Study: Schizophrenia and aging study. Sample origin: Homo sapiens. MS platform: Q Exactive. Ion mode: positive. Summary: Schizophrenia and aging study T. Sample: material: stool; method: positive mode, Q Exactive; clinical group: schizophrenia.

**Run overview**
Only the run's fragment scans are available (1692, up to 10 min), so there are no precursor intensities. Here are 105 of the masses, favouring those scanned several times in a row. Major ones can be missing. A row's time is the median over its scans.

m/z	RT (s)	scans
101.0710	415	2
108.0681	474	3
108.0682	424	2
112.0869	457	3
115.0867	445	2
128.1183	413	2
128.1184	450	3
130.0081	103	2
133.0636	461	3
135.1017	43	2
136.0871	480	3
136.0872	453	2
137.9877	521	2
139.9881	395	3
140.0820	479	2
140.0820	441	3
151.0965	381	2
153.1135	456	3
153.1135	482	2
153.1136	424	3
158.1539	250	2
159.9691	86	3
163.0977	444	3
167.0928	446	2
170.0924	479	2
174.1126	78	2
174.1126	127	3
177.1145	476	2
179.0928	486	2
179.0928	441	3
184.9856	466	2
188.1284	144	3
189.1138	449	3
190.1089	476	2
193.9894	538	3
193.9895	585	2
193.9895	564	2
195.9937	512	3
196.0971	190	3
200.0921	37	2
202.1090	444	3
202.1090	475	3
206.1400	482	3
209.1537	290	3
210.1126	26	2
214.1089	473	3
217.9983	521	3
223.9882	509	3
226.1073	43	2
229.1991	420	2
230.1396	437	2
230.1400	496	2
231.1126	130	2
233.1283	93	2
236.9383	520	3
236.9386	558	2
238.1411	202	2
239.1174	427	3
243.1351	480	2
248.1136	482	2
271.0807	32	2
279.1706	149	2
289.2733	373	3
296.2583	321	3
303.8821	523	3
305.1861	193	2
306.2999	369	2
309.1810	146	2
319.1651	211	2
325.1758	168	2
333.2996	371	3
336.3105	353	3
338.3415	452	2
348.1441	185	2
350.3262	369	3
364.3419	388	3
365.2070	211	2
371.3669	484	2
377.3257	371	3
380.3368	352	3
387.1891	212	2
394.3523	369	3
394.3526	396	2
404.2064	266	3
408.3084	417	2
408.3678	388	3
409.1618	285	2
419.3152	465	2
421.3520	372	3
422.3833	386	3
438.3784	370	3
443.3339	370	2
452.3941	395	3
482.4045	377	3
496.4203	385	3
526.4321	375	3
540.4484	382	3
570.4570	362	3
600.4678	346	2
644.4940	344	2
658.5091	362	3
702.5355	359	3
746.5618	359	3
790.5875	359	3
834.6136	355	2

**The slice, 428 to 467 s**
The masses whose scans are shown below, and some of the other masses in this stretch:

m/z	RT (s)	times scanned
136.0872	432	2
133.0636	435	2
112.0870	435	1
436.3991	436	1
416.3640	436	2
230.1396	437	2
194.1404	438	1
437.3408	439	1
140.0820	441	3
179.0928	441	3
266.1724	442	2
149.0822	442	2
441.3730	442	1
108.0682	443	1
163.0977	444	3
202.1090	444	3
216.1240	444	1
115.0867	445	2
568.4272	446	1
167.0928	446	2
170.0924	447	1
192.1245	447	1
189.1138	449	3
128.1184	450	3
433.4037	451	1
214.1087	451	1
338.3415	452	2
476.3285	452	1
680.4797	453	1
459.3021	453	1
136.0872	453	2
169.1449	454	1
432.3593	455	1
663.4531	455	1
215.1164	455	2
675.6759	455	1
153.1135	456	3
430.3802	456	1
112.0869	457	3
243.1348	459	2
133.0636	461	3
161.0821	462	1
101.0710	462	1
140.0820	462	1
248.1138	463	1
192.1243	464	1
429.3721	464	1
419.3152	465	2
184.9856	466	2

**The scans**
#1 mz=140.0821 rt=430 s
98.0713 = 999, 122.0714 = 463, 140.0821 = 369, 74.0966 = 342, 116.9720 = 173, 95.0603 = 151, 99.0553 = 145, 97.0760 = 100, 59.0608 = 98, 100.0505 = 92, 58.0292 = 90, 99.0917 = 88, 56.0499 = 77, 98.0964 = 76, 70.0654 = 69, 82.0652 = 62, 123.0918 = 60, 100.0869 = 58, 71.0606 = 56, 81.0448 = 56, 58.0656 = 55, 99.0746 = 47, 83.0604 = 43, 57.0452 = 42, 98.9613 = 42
Ion C6H10N3O+, likely [M+H]+ of C6H9N3O; structure open.
Peak formulas, by exact mass:
56.0499 = C3H6N+ loss of C3H4N2O
57.0452 = C2H5N2+ loss of C4H5NO
58.0292 = C2H4NO+ loss of C4H6N2
58.0656 = C3H8N+ loss of C3H2N2O
59.0608 = C2H7N2+ loss of C4H3NO
70.0654 = C4H8N+ loss of C2H2N2O
71.0606 = C3H7N2+ loss of C3H3NO
81.0448 = C4H5N2+ loss of C2H5NO
82.0652 = C5H8N+ loss of CH2N2O
83.0604 = C4H7N2+ loss of C2H3NO
95.0603 = C5H7N2+ loss of CH3NO
97.0760 = C5H9N2+ loss of HNCO
98.0713 = C4H8N3+ loss of C2H2O
99.0553 = C4H7N2O+ loss of C2H3N
100.0505 = C3H6N3O+ loss of C3H4
122.0714 = C6H8N3+ loss of H2O
140.0821 = C6H10N3O+ (precursor)

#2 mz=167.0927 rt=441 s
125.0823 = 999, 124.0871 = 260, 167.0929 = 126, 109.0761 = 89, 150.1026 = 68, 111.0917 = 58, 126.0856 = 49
Ion C7H11N4O+, likely [M+H]+ of C7H10N4O; structure open.
Peak formulas, by exact mass:
109.0761 = C6H9N2+ loss of CH2N2O
111.0917 = C6H11N2+ loss of CN2O
124.0871 = C6H10N3+ loss of HNCO
125.0823 = C5H9N4+ loss of C2H2O
167.0929 = C7H11N4O+ (precursor)
Possible structures for C7H10N4O [M+H]+ (probability):
CC(=O)Nc1nc(C)nc(C)n1 (in silico) (0.06)
CC(=O)Nc1nnc(C)c(C)n1 (in silico) (0.05)
N-[6-(methylamino)pyrimidin-4-yl]acetamide, CNc1cc(NC(C)=O)ncn1 (0.04)
something else (0.85)

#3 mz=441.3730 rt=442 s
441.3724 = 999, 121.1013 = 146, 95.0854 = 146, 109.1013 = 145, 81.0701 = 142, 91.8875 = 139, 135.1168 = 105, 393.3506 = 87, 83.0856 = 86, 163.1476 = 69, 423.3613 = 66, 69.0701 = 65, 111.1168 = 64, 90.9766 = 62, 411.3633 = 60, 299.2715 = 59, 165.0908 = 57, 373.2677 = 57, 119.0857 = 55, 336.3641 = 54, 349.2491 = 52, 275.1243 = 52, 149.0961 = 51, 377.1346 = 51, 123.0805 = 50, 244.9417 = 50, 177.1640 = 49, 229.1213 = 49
Tentative composition C30H49O2+.
Peak formulas, by exact mass:
69.0701 = C5H9+
81.0701 = C6H9+
83.0856 = C6H11+
95.0854 = C7H11+
109.1013 = C8H13+
111.1168 = C8H15+
119.0857 = C9H11+
121.1013 = C9H13+
123.0805 = C8H11O+
135.1168 = C10H15+
149.0961 = C10H13O+
163.1476 = C12H19+
165.0908 = C10H13O2+
177.1640 = C13H21+
411.3633 = C29H47O+ loss of CH2O
423.3613 = C30H47O+ loss of H2O
441.3724 = C30H49O2+ (precursor)

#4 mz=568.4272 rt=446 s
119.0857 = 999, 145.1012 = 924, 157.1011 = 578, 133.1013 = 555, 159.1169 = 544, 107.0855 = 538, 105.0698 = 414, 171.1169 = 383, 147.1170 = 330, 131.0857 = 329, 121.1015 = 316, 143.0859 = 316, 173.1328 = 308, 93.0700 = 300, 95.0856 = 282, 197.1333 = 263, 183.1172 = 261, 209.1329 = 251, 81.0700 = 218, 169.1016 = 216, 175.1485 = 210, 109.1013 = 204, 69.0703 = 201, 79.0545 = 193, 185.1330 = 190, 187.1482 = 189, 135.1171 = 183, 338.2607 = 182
Small ions: 173.1328 C13H17+, 171.1169 C13H15+, 169.1016 C13H13+, 159.1169 C12H15+, 157.1011 C12H13+, 147.1170 C11H15+, 145.1012 C11H13+, 143.0859 C11H11+, 135.1171 C10H15+, 133.1013 C10H13+, 131.0857 C10H11+, 121.1015 C9H13+, 119.0857 C9H11+, 109.1013 C8H13+, 107.0855 C8H11+, 105.0698 C8H9+, 95.0856 C7H11+, 93.0700 C7H9+, 81.0700 C6H9+, 79.0545 C6H7+, 69.0703 C5H9+. Ranked ion formulas (unconfirmed): C36H59NO2P+ 0.13.

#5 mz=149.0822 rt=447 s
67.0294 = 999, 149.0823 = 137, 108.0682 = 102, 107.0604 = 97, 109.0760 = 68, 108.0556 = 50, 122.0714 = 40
Ion formula C7H9N4+; adduct and structure open.
Peak formulas, by exact mass:
67.0294 = C3H3N2+ loss of C4H6N2
107.0604 = C6H7N2+ loss of CH2N2
108.0556 = C5H6N3+ loss of C2H3N
108.0682 = C6H8N2+•
109.0760 = C6H9N2+ loss of CN2
122.0714 = C6H8N3+ loss of HCN
149.0823 = C7H9N4+ (precursor)

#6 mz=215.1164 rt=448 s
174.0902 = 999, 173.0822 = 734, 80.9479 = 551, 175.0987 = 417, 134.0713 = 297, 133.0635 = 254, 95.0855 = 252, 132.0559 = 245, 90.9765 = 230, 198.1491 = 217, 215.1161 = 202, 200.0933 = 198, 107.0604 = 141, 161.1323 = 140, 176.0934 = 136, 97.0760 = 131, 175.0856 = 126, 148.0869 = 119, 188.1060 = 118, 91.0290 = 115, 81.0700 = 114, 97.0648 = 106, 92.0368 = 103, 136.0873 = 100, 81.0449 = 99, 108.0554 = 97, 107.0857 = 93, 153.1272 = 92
Precursor loses HCN to 188.1060. Small ions: 173.0822 C9H9N4+, 148.0869 C8H10N3+, 136.0873 C7H10N3+, 107.0857 C8H11+, 107.0604 C6H7N2+, 97.0760 C5H9N2+, 97.0648 C6H9O+, 95.0855 C7H11+, 91.0290 C5H3N2+, 81.0700 C6H9+, 81.0449 C4H5N2+.

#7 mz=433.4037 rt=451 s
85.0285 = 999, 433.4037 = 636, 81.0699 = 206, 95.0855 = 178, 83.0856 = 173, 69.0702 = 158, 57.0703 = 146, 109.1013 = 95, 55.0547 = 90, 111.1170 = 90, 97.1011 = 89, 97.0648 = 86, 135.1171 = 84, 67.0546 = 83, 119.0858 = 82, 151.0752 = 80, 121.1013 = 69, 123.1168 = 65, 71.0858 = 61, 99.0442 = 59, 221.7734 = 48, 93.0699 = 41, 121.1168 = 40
Tentative composition C29H53O2+.
Peak formulas, by exact mass:
55.0547 = C4H7+
57.0703 = C4H9+
67.0546 = C5H7+
69.0702 = C5H9+
71.0858 = C5H11+
81.0699 = C6H9+
83.0856 = C6H11+
85.0285 = C4H5O2+
93.0699 = C7H9+
95.0855 = C7H11+
97.0648 = C6H9O+
97.1011 = C7H13+
99.0442 = C5H7O2+
109.1013 = C8H13+
111.1170 = C8H15+
119.0858 = C9H11+
121.1013 = C9H13+
123.1168 = C9H15+
135.1171 = C10H15+
151.0752 = C9H11O2+
433.4037 = C29H53O2+ (precursor)

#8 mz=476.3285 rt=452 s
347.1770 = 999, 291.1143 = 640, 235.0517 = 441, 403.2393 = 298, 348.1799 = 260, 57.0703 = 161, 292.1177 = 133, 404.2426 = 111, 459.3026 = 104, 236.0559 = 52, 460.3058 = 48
[M+NH4]+ of C28H43O3P; best candidate, uncertain: bis(2,4-ditert-butylphenyl) hydrogen phosphite, CC(C)(C)c1ccc(OP(O)Oc2ccc(C(C)(C)C)cc2C(C)(C)C)c(C(C)(C)C)c1. Likely class: Benzene and substituted derivatives.
Peak formulas, by exact mass:
57.0703 = C4H9+
235.0517 = C12H12O3P+
291.1143 = C16H20O3P+ loss of C12H27N
347.1770 = C20H28O3P+ loss of C8H19N
403.2393 = C24H36O3P+ loss of C4H11N
459.3026 = C28H44O3P+ loss of NH3
Possible structures for C28H43O3P [M+NH4]+ (probability):
bis(2,4-ditert-butylphenyl) hydrogen phosphite, CC(C)(C)c1ccc(OP(O)Oc2ccc(C(C)(C)C)cc2C(C)(C)C)c(C(C)(C)C)c1 (0.59)
something else (0.41)

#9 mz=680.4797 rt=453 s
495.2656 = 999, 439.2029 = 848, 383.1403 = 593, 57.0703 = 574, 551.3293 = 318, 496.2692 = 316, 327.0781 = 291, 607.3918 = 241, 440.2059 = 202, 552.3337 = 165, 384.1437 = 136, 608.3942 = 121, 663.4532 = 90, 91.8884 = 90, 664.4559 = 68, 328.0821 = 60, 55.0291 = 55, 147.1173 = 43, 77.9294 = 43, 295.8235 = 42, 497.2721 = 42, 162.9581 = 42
[M+NH4]+ of C42H63O4P, probably Tris(2,4-di-tert-butylphenyl)phosphate, CC(C)(C)c1ccc(OP(=O)(Oc2ccc(C(C)(C)C)cc2C(C)(C)C)Oc2ccc(C(C)(C)C)cc2C(C)(C)C)c(C(C)(C)C)c1. Likely class: Organic phosphoric acids and derivatives.
Peak formulas, by exact mass:
57.0703 = C4H9+
147.1173 = C11H15+
327.0781 = C18H16O4P+
383.1403 = C22H24O4P+
439.2029 = C26H32O4P+
495.2656 = C30H40O4P+ loss of C12H27N
551.3293 = C34H48O4P+ loss of C8H19N
607.3918 = C38H56O4P+ loss of C4H11N
663.4532 = C42H64O4P+ loss of NH3
Possible structures for C42H63O4P [M+NH4]+ (probability):
Tris(2,4-di-tert-butylphenyl)phosphate, CC(C)(C)c1ccc(OP(=O)(Oc2ccc(C(C)(C)C)cc2C(C)(C)C)Oc2ccc(C(C)(C)C)cc2C(C)(C)C)c(C(C)(C)C)c1 (0.71)
something else (0.29)

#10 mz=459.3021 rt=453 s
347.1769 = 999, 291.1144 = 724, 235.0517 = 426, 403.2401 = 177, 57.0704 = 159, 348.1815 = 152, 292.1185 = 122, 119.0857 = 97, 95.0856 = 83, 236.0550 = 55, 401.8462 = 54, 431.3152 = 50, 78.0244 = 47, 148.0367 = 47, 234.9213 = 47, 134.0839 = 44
Elutes with scan 8, and together they fit one molecule, C28H43O3P, as [M+NH4]+ there and [M+H]+ here. That would make the ion C28H44O3P+.
Peak formulas, by exact mass:
57.0704 = C4H9+
95.0856 = C7H11+
119.0857 = C9H11+
235.0517 = C12H12O3P+
291.1144 = C16H20O3P+ loss of C12H24
347.1769 = C20H28O3P+ loss of C8H16
403.2401 = C24H36O3P+ loss of C4H8
Possible structures for C28H43O3P [M+H]+ (probability):
bis(2,4-ditert-butylphenyl) hydrogen phosphite, CC(C)(C)c1ccc(OP(O)Oc2ccc(C(C)(C)C)cc2C(C)(C)C)c(C(C)(C)C)c1 (0.49)
bis(3,5-ditert-butylphenyl) hydrogen phosphite, CC(C)(C)c1cc(OP(O)Oc2cc(C(C)(C)C)cc(C(C)(C)C)c2)cc(C(C)(C)C)c1 (0.03)
bis(3,4-ditert-butylphenyl) hydrogen phosphite, CC(C)(C)c1ccc(OP(O)Oc2ccc(C(C)(C)C)c(C(C)(C)C)c2)cc1C(C)(C)C (0.03)
something else (0.45)

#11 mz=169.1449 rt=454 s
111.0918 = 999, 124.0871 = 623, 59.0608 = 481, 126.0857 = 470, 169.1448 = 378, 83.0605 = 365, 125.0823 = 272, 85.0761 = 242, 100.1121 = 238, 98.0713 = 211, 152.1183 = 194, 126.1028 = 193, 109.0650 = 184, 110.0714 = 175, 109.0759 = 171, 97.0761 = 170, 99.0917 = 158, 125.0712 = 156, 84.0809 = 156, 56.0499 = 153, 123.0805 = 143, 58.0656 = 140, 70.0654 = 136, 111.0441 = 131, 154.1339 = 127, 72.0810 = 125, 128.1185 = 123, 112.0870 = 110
Ion C8H17N4+, likely [M+H]+ of C8H16N4; structure open.
Peak formulas, by exact mass:
56.0499 = C3H6N+ loss of C5H11N3
58.0656 = C3H8N+ loss of C5H9N3
59.0608 = C2H7N2+ loss of C6H10N2
70.0654 = C4H8N+ loss of C4H9N3
72.0810 = C4H10N+ loss of C4H7N3
83.0605 = C4H7N2+ loss of C4H10N2
84.0809 = C5H10N+ loss of C3H7N3
85.0761 = C4H9N2+ loss of C4H8N2
97.0761 = C5H9N2+ loss of C3H8N2
98.0713 = C4H8N3+ loss of C4H9N
99.0917 = C5H11N2+ loss of C3H6N2
100.1121 = C6H14N+ loss of C2H3N3
109.0759 = C6H9N2+ loss of C2H8N2
110.0714 = C5H8N3+ loss of C3H9N
111.0918 = C6H11N2+ loss of C2H6N2
112.0870 = C5H10N3+ loss of C3H7N
124.0871 = C6H10N3+ loss of C2H7N
125.0823 = C5H9N4+ loss of C3H8
126.1028 = C6H12N3+ loss of C2H5N
128.1185 = C6H14N3+ loss of C2H3N
152.1183 = C8H14N3+ loss of NH3
169.1448 = C8H17N4+ (precursor)

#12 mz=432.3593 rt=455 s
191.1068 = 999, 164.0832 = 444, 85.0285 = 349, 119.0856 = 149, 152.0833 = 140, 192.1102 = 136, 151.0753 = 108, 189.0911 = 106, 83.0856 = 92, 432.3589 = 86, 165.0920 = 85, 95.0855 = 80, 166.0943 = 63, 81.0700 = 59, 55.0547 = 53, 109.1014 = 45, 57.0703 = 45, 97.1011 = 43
Small ions: 151.0753 C9H11O2+, 119.0856 C9H11+, 95.0855 C7H11+, 85.0285 C4H5O2+, 83.0856 C6H11+, 81.0700 C6H9+, 55.0547 C4H7+. Ranked ion formulas (unconfirmed): C24H51NO3P+ 0.14.

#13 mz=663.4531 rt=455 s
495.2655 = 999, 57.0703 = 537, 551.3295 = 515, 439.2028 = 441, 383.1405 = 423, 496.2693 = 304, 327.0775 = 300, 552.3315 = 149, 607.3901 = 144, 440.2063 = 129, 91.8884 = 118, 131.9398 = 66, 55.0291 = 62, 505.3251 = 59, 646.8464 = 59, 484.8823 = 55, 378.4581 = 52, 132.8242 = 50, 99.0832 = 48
Elutes with scan 9, and the two masses fit one molecule, C42H63O4P, as [M+NH4]+ there and [M+H]+ here. Tentative: Tris(2,4-di-tert-butylphenyl)phosphate (C42H63O4P, [M+H]+), CC(C)(C)c1ccc(OP(=O)(Oc2ccc(C(C)(C)C)cc2C(C)(C)C)Oc2ccc(C(C)(C)C)cc2C(C)(C)C)c(C(C)(C)C)c1, or a close isomer.
Peak formulas, by exact mass:
327.0775 = C18H16O4P+
383.1405 = C22H24O4P+
439.2028 = C26H32O4P+
495.2655 = C30H40O4P+ loss of C12H24
551.3295 = C34H48O4P+ loss of C8H16
607.3901 = C38H56O4P+ loss of C4H8

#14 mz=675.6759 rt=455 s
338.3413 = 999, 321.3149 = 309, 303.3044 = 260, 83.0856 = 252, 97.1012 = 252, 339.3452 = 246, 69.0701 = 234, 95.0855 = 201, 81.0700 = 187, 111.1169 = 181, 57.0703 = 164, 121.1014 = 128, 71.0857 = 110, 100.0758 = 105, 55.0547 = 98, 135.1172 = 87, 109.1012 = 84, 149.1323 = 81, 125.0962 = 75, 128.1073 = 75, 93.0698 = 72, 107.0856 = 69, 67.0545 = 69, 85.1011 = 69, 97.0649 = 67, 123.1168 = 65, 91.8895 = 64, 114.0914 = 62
Ion formula C44H87N2O2+; adduct and structure open.
Peak formulas, by exact mass:
55.0547 = C4H7+
57.0703 = C4H9+
67.0545 = C5H7+
69.0701 = C5H9+
71.0857 = C5H11+
81.0700 = C6H9+
83.0856 = C6H11+
85.1011 = C6H13+
93.0698 = C7H9+
95.0855 = C7H11+
97.0649 = C6H9O+
97.1012 = C7H13+
100.0758 = C5H10NO+
107.0856 = C8H11+
109.1012 = C8H13+
111.1169 = C8H15+
114.0914 = C6H12NO+
121.1014 = C9H13+
123.1168 = C9H15+
125.0962 = C8H13O+
128.1073 = C7H14NO+
135.1172 = C10H15+
149.1323 = C11H17+
303.3044 = C22H39+
321.3149 = C22H41O+
338.3413 = C22H44NO+

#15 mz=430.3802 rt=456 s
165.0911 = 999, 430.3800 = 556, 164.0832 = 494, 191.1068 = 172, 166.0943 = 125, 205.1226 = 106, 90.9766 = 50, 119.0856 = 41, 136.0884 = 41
Small ions: 165.0911 C10H13O2+. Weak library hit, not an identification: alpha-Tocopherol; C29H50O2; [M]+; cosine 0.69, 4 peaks.

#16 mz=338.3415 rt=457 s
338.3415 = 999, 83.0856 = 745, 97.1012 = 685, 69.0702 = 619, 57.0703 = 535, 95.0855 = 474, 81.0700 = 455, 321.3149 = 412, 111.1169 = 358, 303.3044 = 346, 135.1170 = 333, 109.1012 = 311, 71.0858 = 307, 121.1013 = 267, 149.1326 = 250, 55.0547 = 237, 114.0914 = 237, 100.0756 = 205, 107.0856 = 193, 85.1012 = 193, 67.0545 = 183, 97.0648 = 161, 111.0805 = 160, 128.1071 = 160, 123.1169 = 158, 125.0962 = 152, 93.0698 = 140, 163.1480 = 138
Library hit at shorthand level: FA 22:1 amide | C22H43NO | [M+H]+. Compound class: fatty acid amide.
Peak formulas, by exact mass:
55.0547 = C4H7+
57.0703 = C4H9+
67.0545 = C5H7+
69.0702 = C5H9+
71.0858 = C5H11+
81.0700 = C6H9+
83.0856 = C6H11+
85.1012 = C6H13+
93.0698 = C7H9+
95.0855 = C7H11+
97.0648 = C6H9O+
97.1012 = C7H13+
100.0756 = C5H10NO+
107.0856 = C8H11+
109.1012 = C8H13+
111.0805 = C7H11O+
111.1169 = C8H15+
114.0914 = C6H12NO+
121.1013 = C9H13+
123.1169 = C9H15+
125.0962 = C8H13O+
128.1071 = C7H14NO+
135.1170 = C10H15+
149.1326 = C11H17+
163.1480 = C12H19+
303.3044 = C22H39+ loss of H2O + NH3
321.3149 = C22H41O+ loss of NH3
338.3415 = C22H44NO+ (precursor)

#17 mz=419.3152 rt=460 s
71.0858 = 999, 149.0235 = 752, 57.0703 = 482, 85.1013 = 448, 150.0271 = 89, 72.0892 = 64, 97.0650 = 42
Precursor ion composition C26H43O4+; no structure assigned.
Peak formulas, by exact mass:
57.0703 = C4H9+
71.0858 = C5H11+
85.1013 = C6H13+
97.0650 = C6H9O+
149.0235 = C8H5O3+

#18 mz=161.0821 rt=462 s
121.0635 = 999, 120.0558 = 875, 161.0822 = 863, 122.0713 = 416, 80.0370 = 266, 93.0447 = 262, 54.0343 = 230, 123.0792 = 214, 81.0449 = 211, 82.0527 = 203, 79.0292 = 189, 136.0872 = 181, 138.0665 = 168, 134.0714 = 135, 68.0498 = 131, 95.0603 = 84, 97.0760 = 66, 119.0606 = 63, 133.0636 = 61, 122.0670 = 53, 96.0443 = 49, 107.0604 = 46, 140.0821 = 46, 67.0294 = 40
Ion formula C8H9N4+; adduct and structure open.
Peak formulas, by exact mass:
54.0343 = C3H4N+ loss of C5H5N3
67.0294 = C3H3N2+ loss of C5H6N2
68.0498 = C4H6N+ loss of C4H3N3
79.0292 = C4H3N2+ loss of C4H6N2
80.0370 = C4H4N2+•
81.0449 = C4H5N2+ loss of C4H4N2
93.0447 = C5H5N2+ loss of C3H4N2
95.0603 = C5H7N2+ loss of C3H2N2
107.0604 = C6H7N2+ loss of C2H2N2
119.0606 = C7H7N2+ loss of CH2N2
120.0558 = C6H6N3+ loss of C2H3N
121.0635 = C6H7N3+•
122.0713 = C6H8N3+ loss of C2HN
134.0714 = C7H8N3+ loss of HCN
161.0822 = C8H9N4+ (precursor)

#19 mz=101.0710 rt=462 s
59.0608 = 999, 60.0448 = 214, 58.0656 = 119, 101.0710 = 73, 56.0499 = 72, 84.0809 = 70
Ion C4H9N2O+, likely [M+H]+ of C4H8N2O; structure open.
Peak formulas, by exact mass:
56.0499 = C3H6N+ loss of CH3NO
58.0656 = C3H8N+ loss of HNCO
59.0608 = C2H7N2+ loss of C2H2O
60.0448 = C2H6NO+ loss of C2H3N
101.0710 = C4H9N2O+ (precursor)

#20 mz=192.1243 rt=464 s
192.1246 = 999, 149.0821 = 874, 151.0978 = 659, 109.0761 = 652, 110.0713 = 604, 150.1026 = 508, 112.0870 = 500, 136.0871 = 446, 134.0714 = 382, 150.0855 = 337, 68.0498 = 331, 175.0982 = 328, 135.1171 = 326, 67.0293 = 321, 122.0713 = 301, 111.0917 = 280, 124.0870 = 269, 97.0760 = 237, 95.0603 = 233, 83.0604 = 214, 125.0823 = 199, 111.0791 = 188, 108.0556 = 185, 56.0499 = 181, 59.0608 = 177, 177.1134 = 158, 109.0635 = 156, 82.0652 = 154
Tentative composition C9H14N5+.
Peak formulas, by exact mass:
56.0499 = C3H6N+ loss of C6H8N4
59.0608 = C2H7N2+ loss of C7H7N3
67.0293 = C3H3N2+ loss of C6H11N3
68.0498 = C4H6N+ loss of C5H8N4
82.0652 = C5H8N+ loss of C4H6N4
83.0604 = C4H7N2+ loss of C5H7N3
95.0603 = C5H7N2+ loss of C4H7N3
97.0760 = C5H9N2+ loss of C4H5N3
108.0556 = C5H6N3+ loss of C4H8N2
109.0635 = C5H7N3+•
109.0761 = C6H9N2+ loss of C3H5N3
110.0713 = C5H8N3+ loss of C4H6N2
111.0917 = C6H11N2+ loss of C3H3N3
112.0870 = C5H10N3+ loss of C4H4N2
122.0713 = C6H8N3+ loss of C3H6N2
124.0870 = C6H10N3+ loss of C3H4N2
125.0823 = C5H9N4+ loss of C4H5N
134.0714 = C7H8N3+ loss of C2H6N2
136.0871 = C7H10N3+ loss of C2H4N2
149.0821 = C7H9N4+ loss of C2H5N
150.1026 = C8H12N3+ loss of CH2N2
151.0978 = C7H11N4+ loss of C2H3N
175.0982 = C9H11N4+ loss of NH3
192.1246 = C9H14N5+ (precursor)

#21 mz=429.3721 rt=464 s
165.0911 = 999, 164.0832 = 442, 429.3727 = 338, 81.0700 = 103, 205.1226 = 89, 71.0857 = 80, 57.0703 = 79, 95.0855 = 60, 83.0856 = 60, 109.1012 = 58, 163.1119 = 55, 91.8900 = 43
Ion C29H49O2+, likely [M+H]+ of C29H48O2; structure open. Likely class: Prenol lipids.
Peak formulas, by exact mass:
57.0703 = C4H9+
71.0857 = C5H11+
81.0700 = C6H9+
83.0856 = C6H11+
95.0855 = C7H11+
109.1012 = C8H13+
163.1119 = C11H15O+
164.0832 = C10H12O2+•
165.0911 = C10H13O2+
205.1226 = C13H17O2+
429.3727 = C29H49O2+ (precursor)
Possible structures for C29H48O2 [M+H]+ (probability):
CC(=CCCC(C)CCCC1(C)CCc2c(C)c(O)c(C)c(C)c2O1)CCCC(C)C (0.36)
Cc1c(C)c2c(c(C)c1O)CCC(C)(CCCC(C)CCCC(C)CCC1CC1C)O2 (0.04)
something else (0.60)

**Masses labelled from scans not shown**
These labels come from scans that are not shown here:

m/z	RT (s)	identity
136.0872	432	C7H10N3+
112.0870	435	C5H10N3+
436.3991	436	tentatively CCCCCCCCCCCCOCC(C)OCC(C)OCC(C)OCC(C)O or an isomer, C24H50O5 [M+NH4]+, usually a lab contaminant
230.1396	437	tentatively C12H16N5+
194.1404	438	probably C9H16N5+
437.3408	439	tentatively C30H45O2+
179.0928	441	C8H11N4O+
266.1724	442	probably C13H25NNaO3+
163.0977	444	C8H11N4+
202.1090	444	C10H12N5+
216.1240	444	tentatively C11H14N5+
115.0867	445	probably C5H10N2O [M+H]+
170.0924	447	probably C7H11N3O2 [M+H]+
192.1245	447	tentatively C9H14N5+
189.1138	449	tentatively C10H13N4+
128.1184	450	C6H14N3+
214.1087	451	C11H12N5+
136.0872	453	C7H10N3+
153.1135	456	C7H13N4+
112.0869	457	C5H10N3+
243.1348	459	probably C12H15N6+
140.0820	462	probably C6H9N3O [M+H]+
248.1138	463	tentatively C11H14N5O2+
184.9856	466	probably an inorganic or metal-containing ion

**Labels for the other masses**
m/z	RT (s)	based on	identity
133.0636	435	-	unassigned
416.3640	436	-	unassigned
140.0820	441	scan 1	probably C6H9N3O [M+H]+
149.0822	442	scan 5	C7H9N4+
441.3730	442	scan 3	tentatively C30H49O2+
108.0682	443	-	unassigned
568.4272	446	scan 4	unassigned
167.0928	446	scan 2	probably C7H10N4O [M+H]+
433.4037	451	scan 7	tentatively C29H53O2+
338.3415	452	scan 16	putatively FA 22:1 amide, C22H43NO [M+H]+, usually a lab contaminant
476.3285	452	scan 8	tentatively bis(2,4-ditert-butylphenyl) hydrogen phosphite, C28H43O3P [M+NH4]+, usually a lab contaminant
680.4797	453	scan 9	likely Tris(2,4-di-tert-butylphenyl)phosphate, C42H63O4P [M+NH4]+, usually a lab contaminant
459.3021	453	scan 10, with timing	probably [M+H]+ of the molecule that gives 476.3285 (C28H43O3P), usually a lab contaminant
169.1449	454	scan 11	probably C8H16N4 [M+H]+
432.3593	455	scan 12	unassigned
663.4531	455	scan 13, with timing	probably [M+H]+ of the molecule that gives 680.4797 (likely Tris(2,4-di-tert-butylphenyl)phosphate), usually a lab contaminant
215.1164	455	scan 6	unassigned
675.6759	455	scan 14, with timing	probably [2M+H]+ of the molecule that gives 338.3415 (putatively FA 22:1 amide), usually a lab contaminant
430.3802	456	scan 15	unassigned
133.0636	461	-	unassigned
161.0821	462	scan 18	C8H9N4+
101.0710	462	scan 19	probably C4H8N2O [M+H]+
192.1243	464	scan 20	tentatively C9H14N5+
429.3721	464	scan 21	probably C29H48O2 [M+H]+
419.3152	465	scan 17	C26H43O4+

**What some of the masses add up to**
- At 452 s, 2 masses probably come from one molecule, putatively FA 22:1 amide (C22H43NO), usually a lab contaminant: 338.3415 [M+H]+ and 675.6759 [2M+H]+.
- At 452 s, 2 masses probably come from one molecule, tentatively bis(2,4-ditert-butylphenyl) hydrogen phosphite (C28H43O3P), usually a lab contaminant: 476.3285 [M+NH4]+ and 459.3021 [M+H]+.
- At 453 s, 2 masses probably come from one molecule, likely Tris(2,4-di-tert-butylphenyl)phosphate (C42H63O4P), usually a lab contaminant: 680.4797 [M+NH4]+ and 663.4531 [M+H]+.